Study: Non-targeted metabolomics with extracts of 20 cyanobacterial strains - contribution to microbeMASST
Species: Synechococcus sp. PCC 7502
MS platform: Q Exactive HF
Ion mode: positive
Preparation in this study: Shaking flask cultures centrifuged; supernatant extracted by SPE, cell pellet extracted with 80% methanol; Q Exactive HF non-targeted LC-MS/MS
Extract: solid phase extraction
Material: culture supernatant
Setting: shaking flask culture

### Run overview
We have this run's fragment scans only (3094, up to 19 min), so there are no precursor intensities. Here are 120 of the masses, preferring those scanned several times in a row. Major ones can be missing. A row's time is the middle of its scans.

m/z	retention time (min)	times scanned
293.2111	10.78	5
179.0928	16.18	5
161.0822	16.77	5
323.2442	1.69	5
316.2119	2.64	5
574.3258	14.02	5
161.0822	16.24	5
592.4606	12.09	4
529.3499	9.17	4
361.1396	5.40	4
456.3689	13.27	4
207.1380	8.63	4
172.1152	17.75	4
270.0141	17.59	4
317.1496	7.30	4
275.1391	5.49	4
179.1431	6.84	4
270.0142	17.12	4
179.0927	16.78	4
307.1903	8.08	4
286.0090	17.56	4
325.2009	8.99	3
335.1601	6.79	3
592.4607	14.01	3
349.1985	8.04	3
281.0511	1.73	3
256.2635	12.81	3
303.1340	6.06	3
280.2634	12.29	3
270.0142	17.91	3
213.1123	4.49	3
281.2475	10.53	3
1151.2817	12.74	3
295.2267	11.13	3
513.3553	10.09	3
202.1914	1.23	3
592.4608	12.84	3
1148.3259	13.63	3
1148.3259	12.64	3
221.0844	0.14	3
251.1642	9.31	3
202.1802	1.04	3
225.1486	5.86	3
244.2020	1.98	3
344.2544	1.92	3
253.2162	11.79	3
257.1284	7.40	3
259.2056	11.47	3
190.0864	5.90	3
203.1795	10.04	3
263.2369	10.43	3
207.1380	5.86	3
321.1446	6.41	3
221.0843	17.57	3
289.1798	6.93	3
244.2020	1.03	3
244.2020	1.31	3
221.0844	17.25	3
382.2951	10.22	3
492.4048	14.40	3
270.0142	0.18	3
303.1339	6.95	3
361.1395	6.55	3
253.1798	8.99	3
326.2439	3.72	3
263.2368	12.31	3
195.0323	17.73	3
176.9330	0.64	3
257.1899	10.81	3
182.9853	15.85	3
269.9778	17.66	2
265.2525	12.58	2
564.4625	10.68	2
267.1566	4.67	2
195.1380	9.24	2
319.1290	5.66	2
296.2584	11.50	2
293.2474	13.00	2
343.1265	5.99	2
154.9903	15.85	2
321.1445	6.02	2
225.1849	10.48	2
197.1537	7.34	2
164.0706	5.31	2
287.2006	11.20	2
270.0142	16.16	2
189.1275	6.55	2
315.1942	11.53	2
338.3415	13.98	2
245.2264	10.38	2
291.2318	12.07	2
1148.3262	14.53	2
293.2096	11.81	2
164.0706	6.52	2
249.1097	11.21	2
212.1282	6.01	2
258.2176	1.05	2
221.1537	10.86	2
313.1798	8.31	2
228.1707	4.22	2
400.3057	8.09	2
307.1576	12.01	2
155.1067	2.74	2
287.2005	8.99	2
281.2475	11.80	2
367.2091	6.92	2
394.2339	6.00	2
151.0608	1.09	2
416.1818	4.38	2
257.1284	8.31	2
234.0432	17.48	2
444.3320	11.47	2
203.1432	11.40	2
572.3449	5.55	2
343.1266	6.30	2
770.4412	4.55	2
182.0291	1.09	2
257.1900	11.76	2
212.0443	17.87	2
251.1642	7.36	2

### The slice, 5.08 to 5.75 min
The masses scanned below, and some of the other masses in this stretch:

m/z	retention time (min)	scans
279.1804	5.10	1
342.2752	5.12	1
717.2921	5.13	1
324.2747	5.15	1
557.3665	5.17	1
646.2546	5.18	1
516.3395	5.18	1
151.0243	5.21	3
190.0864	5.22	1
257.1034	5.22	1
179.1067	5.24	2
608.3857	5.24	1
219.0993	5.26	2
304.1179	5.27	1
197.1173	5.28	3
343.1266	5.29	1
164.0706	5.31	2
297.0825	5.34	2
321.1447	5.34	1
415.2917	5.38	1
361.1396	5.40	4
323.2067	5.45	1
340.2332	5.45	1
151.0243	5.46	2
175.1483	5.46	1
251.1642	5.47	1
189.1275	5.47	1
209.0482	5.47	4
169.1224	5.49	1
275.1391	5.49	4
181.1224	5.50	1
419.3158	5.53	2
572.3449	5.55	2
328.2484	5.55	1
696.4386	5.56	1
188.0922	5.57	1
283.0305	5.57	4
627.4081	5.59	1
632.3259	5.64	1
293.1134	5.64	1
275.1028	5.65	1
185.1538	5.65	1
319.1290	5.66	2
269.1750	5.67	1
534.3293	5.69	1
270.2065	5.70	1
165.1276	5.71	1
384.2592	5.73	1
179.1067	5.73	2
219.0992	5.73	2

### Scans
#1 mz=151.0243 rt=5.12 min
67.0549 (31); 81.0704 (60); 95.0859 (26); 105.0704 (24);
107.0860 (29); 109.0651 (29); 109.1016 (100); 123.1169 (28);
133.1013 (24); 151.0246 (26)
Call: No formula scored well. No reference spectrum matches.

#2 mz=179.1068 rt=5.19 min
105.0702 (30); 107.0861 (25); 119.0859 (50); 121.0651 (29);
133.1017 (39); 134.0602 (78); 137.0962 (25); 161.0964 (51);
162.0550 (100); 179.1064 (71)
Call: Likely formula C11H14O2 ([M+H]+, ion C11H15O2+).
Assigned peaks: m/z 179.1064 C11H15O2+ (precursor) | m/z 161.0964 C11H13O+ loss of H2O | m/z 137.0962 C9H13O+ loss of C2H2O | m/z 133.1017 C10H13+ loss of CH2O2 | m/z 121.0651 C8H9O+ loss of C3H6O | m/z 119.0859 C9H11+ loss of C2H4O2 | m/z 107.0861 C8H11+ loss of C3H4O2 | m/z 105.0702 C8H9+ loss of C3H6O2
Structure candidates for C11H14O2 [M+H]+, most likely first: tricyclo[3.3.3.01,5]undecane-3,7-dione, O=C1CC23CCCC2(C1)CC(=O)C3 0.07 | CC12CCC(=O)C=C1CCCC2=O 0.05 | 3-methyldeca-3,5,7-triene-2,9-dione, CC(=O)C=CC=CC=C(C)C(C)=O 0.04 | 10-methyl-11-oxatricyclo[6.2.1.01,5]undec-9-en-6-one, CC1=CC2CC(=O)C3CCCC13O2 0.03 | something else 0.81

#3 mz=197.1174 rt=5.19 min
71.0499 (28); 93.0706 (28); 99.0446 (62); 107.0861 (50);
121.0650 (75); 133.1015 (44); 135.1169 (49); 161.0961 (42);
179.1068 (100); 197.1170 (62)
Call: [M+H]+ of C11H16O3. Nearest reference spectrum Loliolide, CC1(C)CC(O)CC2(C)OC(=O)C=C12; the fit is partial, so an isomer is as likely.
Assigned peaks: m/z 197.1170 C11H17O3+ (precursor) | m/z 179.1068 C11H15O2+ loss of H2O | m/z 161.0961 C11H13O+ loss of 2 H2O | m/z 135.1169 C10H15+ loss of CH2O3 | m/z 133.1015 C10H13+ loss of CH2O2 + H2O | m/z 121.0650 C8H9O+ loss of C3H8O2 | m/z 107.0861 C8H11+ loss of C3H6O3 | m/z 99.0446 C5H7O2+ loss of C6H10O | m/z 93.0706 C7H9+

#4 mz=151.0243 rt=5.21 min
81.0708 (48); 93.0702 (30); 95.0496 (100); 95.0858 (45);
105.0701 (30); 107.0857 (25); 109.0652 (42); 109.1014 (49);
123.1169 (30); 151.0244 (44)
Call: No formula scored well. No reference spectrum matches.

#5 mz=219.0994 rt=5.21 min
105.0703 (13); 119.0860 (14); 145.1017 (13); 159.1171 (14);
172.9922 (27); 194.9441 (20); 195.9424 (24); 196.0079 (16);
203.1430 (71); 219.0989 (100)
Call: Composition C11H16NaO3+; not identified further. This ion alone may not settle the call.

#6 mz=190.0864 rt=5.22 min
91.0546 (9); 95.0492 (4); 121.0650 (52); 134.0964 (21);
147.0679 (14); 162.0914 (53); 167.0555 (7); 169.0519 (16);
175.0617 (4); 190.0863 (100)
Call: Composition C11H12NO2+; not identified further.
Assigned peaks: m/z 190.0863 C11H12NO2+ (precursor) | m/z 162.0914 C10H12NO+ loss of CO | m/z 147.0679 C9H9NO+• | m/z 134.0964 C9H12N+ loss of C2O2 | m/z 121.0650 C8H9O+ loss of C3H3NO | m/z 95.0492 C6H7O+ loss of C5H5NO | m/z 91.0546 C7H7+ loss of C4H5NO2

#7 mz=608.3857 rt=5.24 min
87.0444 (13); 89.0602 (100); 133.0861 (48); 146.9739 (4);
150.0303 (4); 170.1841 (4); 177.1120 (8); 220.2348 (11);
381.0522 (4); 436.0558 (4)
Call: C26H54O14, seen as [M+NH4]+; assigned to HO-PEG13-OH, OCCOCCOCCOCCOCCOCCOCCOCCOCCOCCOCCOCCOCCO. Likely class: Organooxygen compounds.
Assigned peaks: m/z 177.1120 C8H17O4+ (*CCOCCOCCOCCO) | m/z 133.0861 C6H13O3+ (*CCOCCOCCO) | m/z 89.0602 C4H9O2+ (*CCOCCO) | m/z 87.0444 C4H7O2+
Structure candidates for C26H54O14 [M+NH4]+, most likely first: HO-PEG13-OH, OCCOCCOCCOCCOCCOCCOCCOCCOCCOCCOCCOCCOCCO 0.95 | something else 0.05

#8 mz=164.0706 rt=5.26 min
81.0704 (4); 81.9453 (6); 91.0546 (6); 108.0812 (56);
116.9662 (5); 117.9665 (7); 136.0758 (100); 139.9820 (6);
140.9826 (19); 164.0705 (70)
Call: Composition C9H10NO2+; not identified further. A better scan would help confirm this.
Assigned peaks: m/z 164.0705 C9H10NO2+ (precursor) | m/z 136.0758 C8H10NO+ loss of CO | m/z 108.0812 C7H10N+ loss of C2O2 | m/z 91.0546 C7H7+ loss of C2H3NO2 | m/z 81.0704 C6H9+ loss of C3HNO2

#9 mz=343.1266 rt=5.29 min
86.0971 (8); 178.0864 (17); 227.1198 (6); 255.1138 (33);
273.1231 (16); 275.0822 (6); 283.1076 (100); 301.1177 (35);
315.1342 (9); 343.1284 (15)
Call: Composition C16H20N2NaO5+; not identified further. This ion alone may not settle the call.
Assigned peaks: m/z 343.1284 C16H20N2NaO5+ (precursor) | m/z 301.1177 C14H18N2NaO4+ loss of C2H2O | m/z 283.1076 C16H15N2O3+ | m/z 255.1138 C15H15N2O2+ | m/z 178.0864 C10H12NO2+ | m/z 86.0971 C5H12N+

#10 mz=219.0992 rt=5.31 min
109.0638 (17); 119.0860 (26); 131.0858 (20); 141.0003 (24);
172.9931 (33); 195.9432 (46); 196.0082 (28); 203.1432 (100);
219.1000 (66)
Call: Composition C11H16NaO3+; not identified further. This ion alone may not settle the call.

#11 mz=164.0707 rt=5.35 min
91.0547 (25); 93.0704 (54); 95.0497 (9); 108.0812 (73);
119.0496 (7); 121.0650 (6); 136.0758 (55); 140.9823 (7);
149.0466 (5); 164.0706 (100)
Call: Likely formula C9H9NO2 ([M+H]+, ion C9H10NO2+).
Assigned peaks: m/z 164.0706 C9H10NO2+ (precursor) | m/z 136.0758 C8H10NO+ loss of CO | m/z 121.0650 C8H9O+ loss of HNCO | m/z 119.0496 C8H7O+ loss of CH3NO | m/z 108.0812 C7H10N+ loss of C2O2 | m/z 95.0497 C6H7O+ loss of C3H3NO | m/z 93.0704 C7H9+ loss of C2HNO2 | m/z 91.0547 C7H7+ loss of C2H3NO2

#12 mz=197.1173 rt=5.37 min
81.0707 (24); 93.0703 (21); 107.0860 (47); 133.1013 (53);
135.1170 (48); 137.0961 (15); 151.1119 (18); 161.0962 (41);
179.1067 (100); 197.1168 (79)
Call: [M+H]+ of C11H16O3, probably Loliolide, CC1(C)CC(O)CC2(C)OC(=O)C=C12.
Assigned peaks: m/z 197.1168 C11H17O3+ (precursor) | m/z 179.1067 C11H15O2+ loss of H2O | m/z 161.0962 C11H13O+ loss of 2 H2O | m/z 151.1119 C10H15O+ loss of CH2O2 | m/z 137.0961 C9H13O+ loss of C2H4O2 | m/z 135.1170 C10H15+ loss of CH2O3 | m/z 133.1013 C10H13+ loss of CH2O2 + H2O | m/z 107.0860 C8H11+ loss of C3H6O3 | m/z 93.0703 C7H9+ | m/z 81.0707 C6H9+
Structure candidates for C11H16O3 [M+H]+, most likely first: Loliolide, CC1(C)CC(O)CC2(C)OC(=O)C=C12 0.82 | something else 0.18

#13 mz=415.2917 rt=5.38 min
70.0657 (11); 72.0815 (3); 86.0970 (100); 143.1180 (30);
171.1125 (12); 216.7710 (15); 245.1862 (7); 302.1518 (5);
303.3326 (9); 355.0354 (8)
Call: [M+H]+ of C20H38N4O5; a weak lead is CC(C)CC(NC(=O)C(CC(C)C)NC(=O)C(NC(=O)C(C)N)C(C)C)C(=O)O or something close to it. Likely class: Polypeptides.
Assigned peaks: m/z 245.1862 C12H25N2O3+ | m/z 171.1125 C8H15N2O2+ | m/z 143.1180 C7H15N2O+ | m/z 86.0970 C5H12N+ | m/z 70.0657 C4H8N+

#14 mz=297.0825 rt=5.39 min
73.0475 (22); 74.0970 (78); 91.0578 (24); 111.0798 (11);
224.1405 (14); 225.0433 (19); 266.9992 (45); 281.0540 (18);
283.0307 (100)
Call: Reads as iron adduct ion (FeC10H25O4S+).

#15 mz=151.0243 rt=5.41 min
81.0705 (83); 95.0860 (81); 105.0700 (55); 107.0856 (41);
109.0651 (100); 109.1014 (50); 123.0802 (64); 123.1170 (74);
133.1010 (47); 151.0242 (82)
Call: No formula scored well. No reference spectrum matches.

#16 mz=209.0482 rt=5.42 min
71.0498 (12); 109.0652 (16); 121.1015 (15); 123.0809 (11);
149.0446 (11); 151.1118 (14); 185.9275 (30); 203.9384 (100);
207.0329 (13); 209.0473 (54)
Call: Likely inorganic or metal-containing ion. A better scan would help confirm this.

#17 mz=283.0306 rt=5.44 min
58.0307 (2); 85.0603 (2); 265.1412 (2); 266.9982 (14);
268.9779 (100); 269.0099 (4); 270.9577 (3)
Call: Likely inorganic or metal-containing ion.

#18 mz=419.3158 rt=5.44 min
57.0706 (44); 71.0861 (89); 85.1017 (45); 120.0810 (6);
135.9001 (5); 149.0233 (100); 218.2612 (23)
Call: Ranked ion formulas (unconfirmed): C26H43O4+ 0.77. Top candidate: [M+H]+ of C26H42O4. Under C26H43O4+: fragments: 149.0233 C8H5O3+, 85.1017 C6H13+, 71.0861 C5H11+, 57.0706 C4H9+. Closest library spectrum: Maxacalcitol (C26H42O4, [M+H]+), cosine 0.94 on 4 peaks; too weak to name it.

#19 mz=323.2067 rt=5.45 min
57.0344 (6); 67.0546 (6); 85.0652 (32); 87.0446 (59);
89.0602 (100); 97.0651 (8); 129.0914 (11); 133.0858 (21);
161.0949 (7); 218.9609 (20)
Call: Likely formula C15H30O7 ([M+H]+, ion C15H31O7+). Likely class: Organooxygen compounds.
Assigned peaks: m/z 133.0858 C6H13O3+ | m/z 129.0914 C7H13O2+ | m/z 97.0651 C6H9O+ | m/z 89.0602 C4H9O2+ | m/z 87.0446 C4H7O2+ | m/z 85.0652 C5H9O+ | m/z 67.0546 C5H7+ | m/z 57.0344 C3H5O+
Structure candidates for C15H30O7 [M+H]+, most likely first: C=CCOCCOCCOCCOCCOCCOCCO 0.40 | C=C(C)OCCOCCOCCOCCOCCOCCO 0.06 | something else 0.54

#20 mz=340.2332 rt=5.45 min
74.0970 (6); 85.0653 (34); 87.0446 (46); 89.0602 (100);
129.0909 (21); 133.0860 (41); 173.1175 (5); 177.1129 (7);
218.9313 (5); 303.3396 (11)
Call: Elutes with scan 19, and the two masses fit one molecule, C15H30O7, as [M+H]+ there and [M+NH4]+ here. [M+NH4]+ of C15H30O7; best candidate, uncertain: C=CCOCCOCCOCCOCCOCCOCCO. Likely class: Organooxygen compounds.
Assigned peaks: m/z 177.1129 C8H17O4+ | m/z 173.1175 C9H17O3+ | m/z 133.0860 C6H13O3+ | m/z 129.0909 C7H13O2+ | m/z 89.0602 C4H9O2+ | m/z 87.0446 C4H7O2+ | m/z 85.0653 C5H9O+
Structure candidates for C15H30O7 [M+NH4]+, most likely first: C=CCOCCOCCOCCOCCOCCOCCO 0.54 | C=C(C)OCCOCCOCCOCCOCCOCCO 0.04 | something else 0.42

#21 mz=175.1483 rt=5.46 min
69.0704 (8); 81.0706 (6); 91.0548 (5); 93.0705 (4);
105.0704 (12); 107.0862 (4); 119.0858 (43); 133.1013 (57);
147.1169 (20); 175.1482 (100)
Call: Composition C13H19+; not identified further.
Assigned peaks: m/z 175.1482 C13H19+ (precursor) | m/z 147.1169 C11H15+ loss of C2H4 | m/z 133.1013 C10H13+ loss of C3H6 | m/z 119.0858 C9H11+ loss of C4H8 | m/z 107.0862 C8H11+ loss of C5H8 | m/z 105.0704 C8H9+ loss of C5H10 | m/z 93.0705 C7H9+ loss of C6H10 | m/z 91.0548 C7H7+ loss of C6H12 | m/z 81.0706 C6H9+ loss of C7H10 | m/z 69.0704 C5H9+
Structure candidates for C13H20O [M+H-H2O]+, most likely first: 2,5,5-trimethyl-1,3,6,7-tetrahydronaphthalen-2-ol, CC1(O)CC=C2C(=CCCC2(C)C)C1 0.12 | CC1=CC2=CC(O)CC(C)(C)C2CC1 (in silico) 0.03 | something else 0.85

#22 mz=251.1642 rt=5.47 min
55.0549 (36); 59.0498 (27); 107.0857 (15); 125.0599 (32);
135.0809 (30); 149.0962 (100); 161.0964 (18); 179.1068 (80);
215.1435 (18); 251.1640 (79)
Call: Composition C15H23O3+; not identified further.
Assigned peaks: m/z 251.1640 C15H23O3+ (precursor) | m/z 215.1435 C15H19O+ loss of 2 H2O | m/z 179.1068 C11H15O2+ loss of C4H8O | m/z 161.0964 C11H13O+ loss of C4H10O2 | m/z 149.0962 C10H13O+ | m/z 135.0809 C9H11O+ | m/z 125.0599 C7H9O2+ | m/z 107.0857 C8H11+ | m/z 59.0498 C3H7O+ | m/z 55.0549 C4H7+

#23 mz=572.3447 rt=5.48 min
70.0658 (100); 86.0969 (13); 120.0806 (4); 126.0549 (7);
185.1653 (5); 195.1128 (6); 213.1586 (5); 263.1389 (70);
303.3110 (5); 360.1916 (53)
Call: By mass alone: 86.0969 C5H12N+, 70.0658 C4H8N+. Often a marker: 70.0658 (proline immonium); isomers are possible. No formula scored well. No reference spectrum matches.

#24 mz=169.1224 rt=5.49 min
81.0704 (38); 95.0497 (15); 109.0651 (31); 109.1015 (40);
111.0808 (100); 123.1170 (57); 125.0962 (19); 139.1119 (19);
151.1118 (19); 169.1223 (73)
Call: Likely formula C10H16O2 ([M+H]+, ion C10H17O2+).
Assigned peaks: m/z 169.1223 C10H17O2+ (precursor) | m/z 151.1118 C10H15O+ loss of H2O | m/z 139.1119 C9H15O+ loss of CH2O | m/z 125.0962 C8H13O+ loss of C2H4O | m/z 123.1170 C9H15+ loss of CH2O2 | m/z 111.0808 C7H11O+ loss of C3H6O | m/z 109.1015 C8H13+ loss of C2H4O2 | m/z 109.0651 C7H9O+ loss of C3H8O | m/z 95.0497 C6H7O+ loss of C4H10O | m/z 81.0704 C6H9+ loss of C4H8O2

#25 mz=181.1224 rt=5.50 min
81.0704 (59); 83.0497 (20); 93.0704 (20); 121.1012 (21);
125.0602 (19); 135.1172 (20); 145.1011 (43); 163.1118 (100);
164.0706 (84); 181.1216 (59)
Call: Likely formula C11H16O2 ([M+H]+, ion C11H17O2+).
Assigned peaks: m/z 181.1216 C11H17O2+ (precursor) | m/z 163.1118 C11H15O+ loss of H2O | m/z 145.1011 C11H13+ loss of 2 H2O | m/z 135.1172 C10H15+ loss of CH2O2 | m/z 125.0602 C7H9O2+ loss of C4H8 | m/z 121.1012 C9H13+ loss of C2H4O2 | m/z 93.0704 C7H9+ loss of C4H8O2 | m/z 83.0497 C5H7O+ loss of C6H10O | m/z 81.0704 C6H9+
Structure candidates for C11H16O2 [M+H]+, most likely first: Dihydroactinidiolide, CC1(C)CCCC2(C)OC(=O)C=C12 0.18 | 4-(4-methylpent-3-enyl)-2,3-dihydropyran-6-one, CC(C)=CCCC1=CC(=O)OCC1 0.05 | something else 0.77

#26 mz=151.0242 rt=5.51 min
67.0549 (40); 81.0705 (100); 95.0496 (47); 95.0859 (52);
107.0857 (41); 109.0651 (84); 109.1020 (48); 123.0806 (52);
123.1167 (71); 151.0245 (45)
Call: No formula scored well. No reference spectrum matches.

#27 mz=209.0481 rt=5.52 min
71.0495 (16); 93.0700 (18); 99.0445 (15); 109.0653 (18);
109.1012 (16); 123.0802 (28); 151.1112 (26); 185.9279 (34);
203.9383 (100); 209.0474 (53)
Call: Likely inorganic or metal-containing ion. A better scan would help confirm this.

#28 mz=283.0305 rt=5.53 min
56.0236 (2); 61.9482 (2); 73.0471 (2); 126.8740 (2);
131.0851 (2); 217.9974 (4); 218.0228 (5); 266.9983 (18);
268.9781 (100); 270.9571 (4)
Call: Likely inorganic or metal-containing ion.

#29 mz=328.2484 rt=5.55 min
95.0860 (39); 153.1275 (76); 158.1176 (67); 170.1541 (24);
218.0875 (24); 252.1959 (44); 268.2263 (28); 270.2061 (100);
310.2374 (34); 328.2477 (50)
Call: Composition C18H34NO4+; not identified further.
Assigned peaks: m/z 328.2477 C18H34NO4+ (precursor) | m/z 252.1959 C15H26NO2+ loss of C3H8O2 | m/z 170.1541 C10H20NO+ | m/z 158.1176 C8H16NO2+ | m/z 153.1275 C10H17O+ | m/z 95.0860 C7H11+

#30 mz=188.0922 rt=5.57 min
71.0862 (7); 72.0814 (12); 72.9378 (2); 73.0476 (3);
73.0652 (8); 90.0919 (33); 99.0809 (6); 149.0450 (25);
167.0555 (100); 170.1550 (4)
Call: Likely siloxane background ion.

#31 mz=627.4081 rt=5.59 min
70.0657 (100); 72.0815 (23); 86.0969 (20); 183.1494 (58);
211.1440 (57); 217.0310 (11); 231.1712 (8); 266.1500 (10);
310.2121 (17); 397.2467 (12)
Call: By mass alone: 86.0969 C5H12N+, 72.0815 C4H10N+, 70.0657 C4H8N+. Often a marker: 86.0969 (leucine or isoleucine immonium), 70.0657 (proline immonium); isomers are possible. No formula scored well. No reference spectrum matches.

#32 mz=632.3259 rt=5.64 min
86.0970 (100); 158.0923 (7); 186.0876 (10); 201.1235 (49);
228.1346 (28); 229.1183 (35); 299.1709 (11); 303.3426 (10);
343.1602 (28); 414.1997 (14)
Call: By mass alone: 86.0970 C5H12N+. Often a marker: 86.0970 (leucine or isoleucine immonium); isomers are possible. No formula scored well. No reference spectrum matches.

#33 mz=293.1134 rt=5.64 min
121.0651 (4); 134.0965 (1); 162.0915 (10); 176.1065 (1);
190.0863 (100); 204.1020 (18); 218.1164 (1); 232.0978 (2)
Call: Likely formula C14H16N2O5 ([M+H]+, ion C14H17N2O5+).
Assigned peaks: m/z 204.1020 C12H14NO2+ loss of C2H3NO3 | m/z 190.0863 C11H12NO2+ | m/z 162.0915 C10H12NO+

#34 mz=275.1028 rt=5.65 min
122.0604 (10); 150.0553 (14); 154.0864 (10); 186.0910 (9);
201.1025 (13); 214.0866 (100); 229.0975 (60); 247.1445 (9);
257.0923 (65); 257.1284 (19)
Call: Likely formula C14H14N2O4 ([M+H]+, ion C14H15N2O4+).
Assigned peaks: m/z 257.0923 C14H13N2O3+ loss of H2O | m/z 229.0975 C13H13N2O2+ loss of CH2O2 | m/z 214.0866 C13H12NO2+ loss of CH3NO2 | m/z 201.1025 C12H13N2O+ loss of C2H2O3 | m/z 186.0910 C12H12NO+ loss of C2H3NO3 | m/z 154.0864 C8H12NO2+ | m/z 150.0553 C8H8NO2+ | m/z 122.0604 C7H8NO+

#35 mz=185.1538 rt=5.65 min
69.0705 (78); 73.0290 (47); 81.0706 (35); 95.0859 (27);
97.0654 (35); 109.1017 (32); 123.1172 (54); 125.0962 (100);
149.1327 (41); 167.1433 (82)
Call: Likely formula C11H20O2 ([M+H]+, ion C11H21O2+).
Assigned peaks: m/z 167.1433 C11H19O+ loss of H2O | m/z 149.1327 C11H17+ loss of 2 H2O | m/z 125.0962 C8H13O+ loss of C3H8O | m/z 123.1172 C9H15+ loss of C2H6O2 | m/z 109.1017 C8H13+ loss of C3H8O2 | m/z 97.0654 C6H9O+ loss of C5H12O | m/z 95.0859 C7H11+ loss of C4H10O2 | m/z 81.0706 C6H9+ | m/z 73.0290 C3H5O2+ | m/z 69.0705 C5H9+

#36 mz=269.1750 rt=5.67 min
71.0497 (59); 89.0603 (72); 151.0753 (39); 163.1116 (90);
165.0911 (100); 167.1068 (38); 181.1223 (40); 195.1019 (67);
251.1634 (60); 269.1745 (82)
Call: Composition C15H25O4+; not identified further.
Assigned peaks: m/z 269.1745 C15H25O4+ (precursor) | m/z 195.1019 C11H15O3+ loss of C4H10O | m/z 181.1223 C11H17O2+ loss of C4H8O2 | m/z 167.1068 C10H15O2+ | m/z 165.0911 C10H13O2+ | m/z 163.1116 C11H15O+ | m/z 151.0753 C9H11O2+ | m/z 71.0497 C4H7O+

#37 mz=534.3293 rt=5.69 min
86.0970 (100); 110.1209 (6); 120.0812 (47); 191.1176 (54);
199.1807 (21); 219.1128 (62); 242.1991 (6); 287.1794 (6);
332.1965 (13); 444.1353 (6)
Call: Likely formula C27H43N5O6 ([M+H]+, ion C27H44N5O6+). Likely class: Polypeptides.
Assigned peaks: m/z 287.1794 C22H23+ | m/z 242.1991 C11H24N5O+ | m/z 219.1128 C12H15N2O2+ | m/z 199.1807 C11H23N2O+ | m/z 191.1176 C11H15N2O+ | m/z 120.0812 C8H10N+ | m/z 86.0970 C5H12N+

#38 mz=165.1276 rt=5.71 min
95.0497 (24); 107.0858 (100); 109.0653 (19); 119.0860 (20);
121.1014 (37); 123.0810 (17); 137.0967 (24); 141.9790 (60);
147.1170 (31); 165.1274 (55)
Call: Likely formula C11H16O ([M+H]+, ion C11H17O+). Likely class: Organooxygen compounds.
Assigned peaks: m/z 165.1274 C11H17O+ (precursor) | m/z 147.1170 C11H15+ loss of H2O | m/z 137.0967 C9H13O+ loss of C2H4 | m/z 123.0810 C8H11O+ loss of C3H6 | m/z 121.1014 C9H13+ loss of C2H4O | m/z 119.0860 C9H11+ loss of C2H6O | m/z 109.0653 C7H9O+ loss of C4H8 | m/z 107.0858 C8H11+ loss of C3H6O | m/z 95.0497 C6H7O+ loss of C5H10
Structure candidates for C11H16O [M+H]+, most likely first: bicyclo[5.3.1]undec-7-en-2-one, O=C1CCCCC2=CCCC1C2 0.10 | something else 0.90

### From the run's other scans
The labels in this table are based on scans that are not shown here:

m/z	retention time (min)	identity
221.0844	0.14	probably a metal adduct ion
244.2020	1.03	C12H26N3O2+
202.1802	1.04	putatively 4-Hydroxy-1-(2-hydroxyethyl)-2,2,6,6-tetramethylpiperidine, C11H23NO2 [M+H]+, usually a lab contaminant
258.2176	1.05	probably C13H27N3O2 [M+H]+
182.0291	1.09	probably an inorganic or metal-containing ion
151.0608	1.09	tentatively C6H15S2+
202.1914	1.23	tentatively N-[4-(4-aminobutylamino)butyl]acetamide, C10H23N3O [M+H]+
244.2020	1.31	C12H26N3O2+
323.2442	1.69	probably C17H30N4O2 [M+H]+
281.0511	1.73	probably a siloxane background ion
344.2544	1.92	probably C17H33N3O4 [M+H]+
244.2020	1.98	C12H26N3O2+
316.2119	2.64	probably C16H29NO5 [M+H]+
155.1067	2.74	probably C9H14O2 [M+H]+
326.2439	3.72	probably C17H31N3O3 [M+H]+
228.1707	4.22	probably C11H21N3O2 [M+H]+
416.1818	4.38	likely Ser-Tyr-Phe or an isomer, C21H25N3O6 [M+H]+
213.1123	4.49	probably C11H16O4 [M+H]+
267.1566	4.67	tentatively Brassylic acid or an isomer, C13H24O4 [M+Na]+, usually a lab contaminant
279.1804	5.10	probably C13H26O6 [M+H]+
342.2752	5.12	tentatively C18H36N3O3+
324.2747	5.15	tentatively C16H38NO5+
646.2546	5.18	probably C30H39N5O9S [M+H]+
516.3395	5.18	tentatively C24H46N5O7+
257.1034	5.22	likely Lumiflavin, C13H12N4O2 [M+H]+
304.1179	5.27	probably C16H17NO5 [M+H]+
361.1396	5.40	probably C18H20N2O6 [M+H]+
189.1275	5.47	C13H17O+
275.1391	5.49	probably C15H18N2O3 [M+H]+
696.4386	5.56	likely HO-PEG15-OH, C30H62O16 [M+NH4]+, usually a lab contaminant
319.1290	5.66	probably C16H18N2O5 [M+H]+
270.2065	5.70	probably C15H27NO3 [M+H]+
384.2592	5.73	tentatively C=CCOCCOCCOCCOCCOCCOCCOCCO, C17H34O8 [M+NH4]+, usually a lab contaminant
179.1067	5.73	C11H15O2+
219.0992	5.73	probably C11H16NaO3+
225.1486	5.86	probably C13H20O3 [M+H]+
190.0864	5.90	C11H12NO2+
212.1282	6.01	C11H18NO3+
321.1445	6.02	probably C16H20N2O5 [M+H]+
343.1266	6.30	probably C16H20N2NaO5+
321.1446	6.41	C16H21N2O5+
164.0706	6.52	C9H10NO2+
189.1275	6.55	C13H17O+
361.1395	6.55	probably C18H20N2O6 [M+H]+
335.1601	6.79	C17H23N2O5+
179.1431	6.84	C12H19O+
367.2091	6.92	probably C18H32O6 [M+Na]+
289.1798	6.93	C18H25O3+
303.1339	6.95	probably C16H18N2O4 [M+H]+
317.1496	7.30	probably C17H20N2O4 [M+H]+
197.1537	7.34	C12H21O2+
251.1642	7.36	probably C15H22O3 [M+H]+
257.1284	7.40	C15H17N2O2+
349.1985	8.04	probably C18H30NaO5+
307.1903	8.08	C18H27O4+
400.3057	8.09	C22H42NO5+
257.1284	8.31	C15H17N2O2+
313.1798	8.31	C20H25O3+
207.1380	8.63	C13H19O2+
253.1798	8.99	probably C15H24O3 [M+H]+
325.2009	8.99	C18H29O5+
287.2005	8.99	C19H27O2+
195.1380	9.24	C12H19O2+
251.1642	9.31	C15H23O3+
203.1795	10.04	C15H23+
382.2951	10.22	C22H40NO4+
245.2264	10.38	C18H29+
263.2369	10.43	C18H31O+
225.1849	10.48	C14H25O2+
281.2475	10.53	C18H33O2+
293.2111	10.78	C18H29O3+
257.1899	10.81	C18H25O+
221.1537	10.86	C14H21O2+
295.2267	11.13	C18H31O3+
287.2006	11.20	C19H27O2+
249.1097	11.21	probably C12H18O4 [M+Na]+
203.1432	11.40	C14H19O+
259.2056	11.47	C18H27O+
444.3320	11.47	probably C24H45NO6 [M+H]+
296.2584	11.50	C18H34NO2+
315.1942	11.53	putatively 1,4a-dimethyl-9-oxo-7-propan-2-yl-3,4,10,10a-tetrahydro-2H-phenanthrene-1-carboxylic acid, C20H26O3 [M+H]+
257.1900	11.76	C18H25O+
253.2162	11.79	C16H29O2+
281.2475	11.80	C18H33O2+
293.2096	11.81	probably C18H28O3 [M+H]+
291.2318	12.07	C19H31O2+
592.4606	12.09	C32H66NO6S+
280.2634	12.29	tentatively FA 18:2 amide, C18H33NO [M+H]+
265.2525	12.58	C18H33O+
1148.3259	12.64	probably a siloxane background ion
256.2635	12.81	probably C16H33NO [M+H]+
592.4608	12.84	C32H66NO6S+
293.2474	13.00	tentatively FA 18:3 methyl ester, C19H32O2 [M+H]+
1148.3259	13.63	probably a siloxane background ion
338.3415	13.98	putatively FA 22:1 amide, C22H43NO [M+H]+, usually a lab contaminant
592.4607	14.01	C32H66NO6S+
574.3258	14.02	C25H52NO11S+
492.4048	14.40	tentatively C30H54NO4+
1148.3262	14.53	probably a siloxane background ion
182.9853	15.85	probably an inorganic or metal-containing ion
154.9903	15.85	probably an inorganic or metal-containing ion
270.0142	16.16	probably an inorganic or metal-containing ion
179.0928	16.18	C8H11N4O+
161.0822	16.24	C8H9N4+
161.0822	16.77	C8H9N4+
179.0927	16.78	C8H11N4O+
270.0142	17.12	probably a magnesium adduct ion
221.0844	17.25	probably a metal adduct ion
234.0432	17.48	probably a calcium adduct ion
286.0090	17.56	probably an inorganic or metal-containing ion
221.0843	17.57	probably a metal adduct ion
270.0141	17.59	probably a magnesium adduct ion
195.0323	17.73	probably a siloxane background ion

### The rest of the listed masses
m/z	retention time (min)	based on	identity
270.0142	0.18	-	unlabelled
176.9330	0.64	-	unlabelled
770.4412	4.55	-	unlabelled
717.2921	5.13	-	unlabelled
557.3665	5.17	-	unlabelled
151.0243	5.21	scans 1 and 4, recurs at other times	unlabelled (perhaps background, or a peak's tail)
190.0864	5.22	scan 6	C11H12NO2+
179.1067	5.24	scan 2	probably C11H14O2 [M+H]+
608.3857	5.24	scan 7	HO-PEG13-OH, C26H54O14 [M+NH4]+, usually a lab contaminant
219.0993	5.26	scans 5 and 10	probably C11H16NaO3+
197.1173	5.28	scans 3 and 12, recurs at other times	likely Loliolide, C11H16O3 [M+H]+ (perhaps background, or a peak's tail)
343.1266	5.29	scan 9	probably C16H20N2NaO5+
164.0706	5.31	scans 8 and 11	probably C9H9NO2 [M+H]+
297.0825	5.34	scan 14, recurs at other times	probably an iron adduct ion (perhaps background, or a peak's tail)
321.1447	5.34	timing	probably [M+NH4]+ of the molecule that gives 304.1179 (C16H17NO5)
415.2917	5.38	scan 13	tentatively CC(C)CC(NC(=O)C(CC(C)C)NC(=O)C(NC(=O)C(C)N)C(C)C)C(=O)O or an isomer, C20H38N4O5 [M+H]+
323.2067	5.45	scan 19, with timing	probably [M+H]+ of the molecule that gives 340.2332 (tentatively C=CCOCCOCCOCCOCCOCCOCCO), usually a lab contaminant
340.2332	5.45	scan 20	tentatively C=CCOCCOCCOCCOCCOCCOCCO, C15H30O7 [M+NH4]+, usually a lab contaminant
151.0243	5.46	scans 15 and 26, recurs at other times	unlabelled (perhaps background, or a peak's tail)
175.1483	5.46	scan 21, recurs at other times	C13H19+ (perhaps background, or a peak's tail)
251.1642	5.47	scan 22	C15H23O3+
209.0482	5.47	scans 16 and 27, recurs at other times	probably an inorganic or metal-containing ion (perhaps background, or a peak's tail)
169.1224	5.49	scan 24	probably C10H16O2 [M+H]+
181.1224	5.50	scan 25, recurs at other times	probably C11H16O2 [M+H]+ (perhaps background, or a peak's tail)
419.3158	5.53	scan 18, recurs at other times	unlabelled (perhaps background, or a peak's tail)
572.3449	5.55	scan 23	unlabelled
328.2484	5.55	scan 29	C18H34NO4+
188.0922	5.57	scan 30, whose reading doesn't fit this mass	unlabelled
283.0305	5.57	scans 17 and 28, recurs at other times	probably an inorganic or metal-containing ion (perhaps background, or a peak's tail)
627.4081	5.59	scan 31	unlabelled
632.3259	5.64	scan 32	unlabelled
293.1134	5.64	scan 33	probably C14H16N2O5 [M+H]+
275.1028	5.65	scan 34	probably C14H14N2O4 [M+H]+
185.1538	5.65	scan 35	probably C11H20O2 [M+H]+
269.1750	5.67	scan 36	C15H25O4+
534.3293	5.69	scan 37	probably C27H43N5O6 [M+H]+
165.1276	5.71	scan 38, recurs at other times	probably C11H16O [M+H]+ (perhaps background, or a peak's tail)
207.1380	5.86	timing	probably [M+H-H2O]+ of the molecule that gives 225.1486 (C13H20O3)
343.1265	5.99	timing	probably [M+Na]+ of the molecule that gives 321.1445 (C16H20N2O5)
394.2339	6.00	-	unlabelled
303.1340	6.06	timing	probably [M+H-H2O]+ of the molecule that gives 321.1445 (C16H20N2O5)
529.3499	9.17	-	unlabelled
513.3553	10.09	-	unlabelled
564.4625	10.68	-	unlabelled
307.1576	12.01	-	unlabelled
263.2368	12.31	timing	probably [M+H-NH3]+ of the molecule that gives 280.2634 (tentatively FA 18:2 amide)
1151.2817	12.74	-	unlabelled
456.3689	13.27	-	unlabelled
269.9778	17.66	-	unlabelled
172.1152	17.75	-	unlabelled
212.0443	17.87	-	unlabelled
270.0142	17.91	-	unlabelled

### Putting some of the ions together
- At 5.27 min, 2 masses probably come from one molecule, C16H17NO5: 304.1179 [M+H]+ and 321.1447 [M+NH4]+.
- At 5.45 min, 2 masses probably come from one molecule, tentatively C=CCOCCOCCOCCOCCOCCOCCO (C15H30O7), usually a lab contaminant: 340.2332 [M+NH4]+ and 323.2067 [M+H]+.
- At 5.86 min, 2 masses probably come from one molecule, C13H20O3: 225.1486 [M+H]+ and 207.1380 [M+H-H2O]+.
- At 6.02 min, 3 masses probably come from one molecule, C16H20N2O5: 321.1445 [M+H]+, 343.1265 [M+Na]+ and 303.1340 [M+H-H2O]+.
- At 12.29 min, 2 masses probably come from one molecule, tentatively FA 18:2 amide (C18H33NO): 280.2634 [M+H]+ and 263.2368 [M+H-NH3]+.